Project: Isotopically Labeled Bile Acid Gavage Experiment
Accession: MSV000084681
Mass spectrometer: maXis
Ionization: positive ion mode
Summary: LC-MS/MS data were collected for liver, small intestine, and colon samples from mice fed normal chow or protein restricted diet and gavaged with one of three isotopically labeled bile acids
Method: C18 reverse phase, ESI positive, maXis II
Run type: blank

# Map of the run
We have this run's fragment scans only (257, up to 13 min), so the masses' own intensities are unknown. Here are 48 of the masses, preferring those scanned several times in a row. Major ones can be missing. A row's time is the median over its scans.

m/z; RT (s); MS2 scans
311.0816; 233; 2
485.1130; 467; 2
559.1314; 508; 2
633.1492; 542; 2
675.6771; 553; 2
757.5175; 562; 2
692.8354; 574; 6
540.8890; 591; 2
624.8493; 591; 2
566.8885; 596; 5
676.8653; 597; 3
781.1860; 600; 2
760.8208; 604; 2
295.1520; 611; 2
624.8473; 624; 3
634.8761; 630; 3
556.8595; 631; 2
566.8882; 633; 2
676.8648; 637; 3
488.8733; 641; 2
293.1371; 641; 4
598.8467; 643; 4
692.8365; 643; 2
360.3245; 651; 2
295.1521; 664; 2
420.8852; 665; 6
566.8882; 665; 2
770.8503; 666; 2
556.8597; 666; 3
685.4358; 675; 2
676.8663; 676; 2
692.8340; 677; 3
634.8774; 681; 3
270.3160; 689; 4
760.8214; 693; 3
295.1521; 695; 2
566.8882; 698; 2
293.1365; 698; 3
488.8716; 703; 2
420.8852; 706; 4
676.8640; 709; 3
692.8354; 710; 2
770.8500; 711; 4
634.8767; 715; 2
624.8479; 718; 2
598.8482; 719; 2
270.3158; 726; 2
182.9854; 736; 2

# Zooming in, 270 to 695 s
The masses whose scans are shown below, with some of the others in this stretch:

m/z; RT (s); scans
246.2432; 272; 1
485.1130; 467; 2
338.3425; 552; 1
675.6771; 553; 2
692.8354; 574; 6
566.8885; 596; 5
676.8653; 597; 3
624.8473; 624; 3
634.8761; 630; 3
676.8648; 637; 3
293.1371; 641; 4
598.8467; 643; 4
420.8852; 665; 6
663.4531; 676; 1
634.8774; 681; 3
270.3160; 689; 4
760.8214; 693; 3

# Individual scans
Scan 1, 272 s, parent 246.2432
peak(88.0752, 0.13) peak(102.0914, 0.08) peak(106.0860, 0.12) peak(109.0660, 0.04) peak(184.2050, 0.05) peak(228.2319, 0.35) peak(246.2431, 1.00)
Composition C14H32NO2+; not identified further. Estimated probability 1.00.
Annotated peaks:
- m/z 184.2050 C12H26N+ loss of C2H6O2
- m/z 228.2319 C14H30NO+ loss of H2O
- m/z 246.2431 C14H32NO2+ precursor

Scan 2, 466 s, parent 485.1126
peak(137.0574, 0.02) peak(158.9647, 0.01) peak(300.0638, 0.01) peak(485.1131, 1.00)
Composition C23H21F3N2NaO3S+; not identified further. Another ion of the same compound would help confirm this. Estimated probability 0.90.

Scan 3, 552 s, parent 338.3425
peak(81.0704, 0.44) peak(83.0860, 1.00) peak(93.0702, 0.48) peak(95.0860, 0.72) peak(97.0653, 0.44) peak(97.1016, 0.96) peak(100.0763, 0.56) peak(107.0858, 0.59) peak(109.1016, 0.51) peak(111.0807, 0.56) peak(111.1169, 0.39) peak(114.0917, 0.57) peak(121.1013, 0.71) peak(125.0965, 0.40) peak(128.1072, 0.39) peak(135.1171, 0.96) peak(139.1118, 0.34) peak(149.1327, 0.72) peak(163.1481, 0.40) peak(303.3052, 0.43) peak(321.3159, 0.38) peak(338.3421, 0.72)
Composition C22H44NO+; not identified further. Estimated probability 1.00.
Annotated peaks:
- m/z 81.0704 C6H9+
- m/z 83.0860 C6H11+
- m/z 93.0702 C7H9+
- m/z 95.0860 C7H11+
- m/z 97.0653 C6H9O+
- m/z 97.1016 C7H13+
- m/z 100.0763 C5H10NO+
- m/z 107.0858 C8H11+
- m/z 109.1016 C8H13+
- m/z 111.0807 C7H11O+
- m/z 111.1169 C8H15+
- m/z 114.0917 C6H12NO+
- m/z 121.1013 C9H13+
- m/z 125.0965 C8H13O+
- m/z 128.1072 C7H14NO+
- m/z 135.1171 C10H15+
- m/z 139.1118 C9H15O+
- m/z 149.1327 C11H17+
- m/z 163.1481 C12H19+
- m/z 303.3052 C22H39+ loss of H2O + NH3
- m/z 321.3159 C22H41O+ loss of NH3
- m/z 338.3421 C22H44NO+ precursor

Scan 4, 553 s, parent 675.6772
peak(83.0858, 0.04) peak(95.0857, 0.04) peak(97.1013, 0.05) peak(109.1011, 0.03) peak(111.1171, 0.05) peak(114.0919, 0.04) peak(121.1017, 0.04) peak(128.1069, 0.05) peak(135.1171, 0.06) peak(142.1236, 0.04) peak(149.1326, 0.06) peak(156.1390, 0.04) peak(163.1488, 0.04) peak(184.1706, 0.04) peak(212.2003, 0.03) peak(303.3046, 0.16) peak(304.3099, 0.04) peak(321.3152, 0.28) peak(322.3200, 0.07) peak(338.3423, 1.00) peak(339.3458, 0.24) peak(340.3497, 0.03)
Composition C44H87N2O2+; not identified further. Estimated probability 0.99.
Annotated peaks:
- m/z 83.0858 C6H11+
- m/z 95.0857 C7H11+
- m/z 97.1013 C7H13+
- m/z 111.1171 C8H15+
- m/z 114.0919 C6H12NO+
- m/z 121.1017 C9H13+
- m/z 128.1069 C7H14NO+
- m/z 135.1171 C10H15+
- m/z 149.1326 C11H17+
- m/z 303.3046 C22H39+
- m/z 321.3152 C22H41O+
- m/z 338.3423 C22H44NO+

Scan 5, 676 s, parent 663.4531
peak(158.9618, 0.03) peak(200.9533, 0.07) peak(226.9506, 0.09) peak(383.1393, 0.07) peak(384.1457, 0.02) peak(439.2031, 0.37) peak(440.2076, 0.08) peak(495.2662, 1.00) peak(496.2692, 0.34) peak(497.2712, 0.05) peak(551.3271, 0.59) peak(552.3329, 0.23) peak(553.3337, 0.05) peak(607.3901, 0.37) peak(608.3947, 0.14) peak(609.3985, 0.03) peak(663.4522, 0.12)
Tris(2,4-di-tert-butylphenyl)phosphate, C42H63O4P, [M+H]+, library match (level 2). SMILES CC(C)(C)c1ccc(OP(=O)(Oc2ccc(C(C)(C)C)cc2C(C)(C)C)Oc2ccc(C(C)(C)C)cc2C(C)(C)C)c(C(C)(C)C)c1.
Annotated peaks:
- m/z 383.1393 C22H24O4P+
- m/z 439.2031 C26H32O4P+
- m/z 495.2662 C30H40O4P+
- m/z 551.3271 C34H48O4P+
- m/z 607.3901 C38H56O4P+ loss of C4H8
- m/z 663.4522 C42H64O4P+ precursor

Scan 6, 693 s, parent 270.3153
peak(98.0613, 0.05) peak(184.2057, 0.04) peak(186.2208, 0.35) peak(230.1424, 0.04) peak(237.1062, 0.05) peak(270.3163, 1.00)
Composition C18H40N+; not identified further. Estimated probability 0.99.
Annotated peaks:
- m/z 184.2057 C12H26N+ loss of C6H14
- m/z 186.2208 C12H28N+ loss of C6H12
- m/z 270.3163 C18H40N+ precursor

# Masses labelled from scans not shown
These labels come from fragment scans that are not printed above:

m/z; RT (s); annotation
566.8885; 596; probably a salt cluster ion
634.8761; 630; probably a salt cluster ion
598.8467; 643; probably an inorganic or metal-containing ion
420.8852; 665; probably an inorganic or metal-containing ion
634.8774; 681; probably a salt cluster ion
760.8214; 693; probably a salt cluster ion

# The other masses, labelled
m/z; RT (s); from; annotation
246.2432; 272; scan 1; C14H32NO2+
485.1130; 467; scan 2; probably C23H21F3N2NaO3S+
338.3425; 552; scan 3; C22H44NO+
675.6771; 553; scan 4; C44H87N2O2+
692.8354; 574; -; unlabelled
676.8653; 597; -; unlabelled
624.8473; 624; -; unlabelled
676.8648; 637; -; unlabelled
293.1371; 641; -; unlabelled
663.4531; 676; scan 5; putatively Tris(2,4-di-tert-butylphenyl)phosphate, C42H63O4P [M+H]+, usually a lab contaminant
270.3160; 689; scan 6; C18H40N+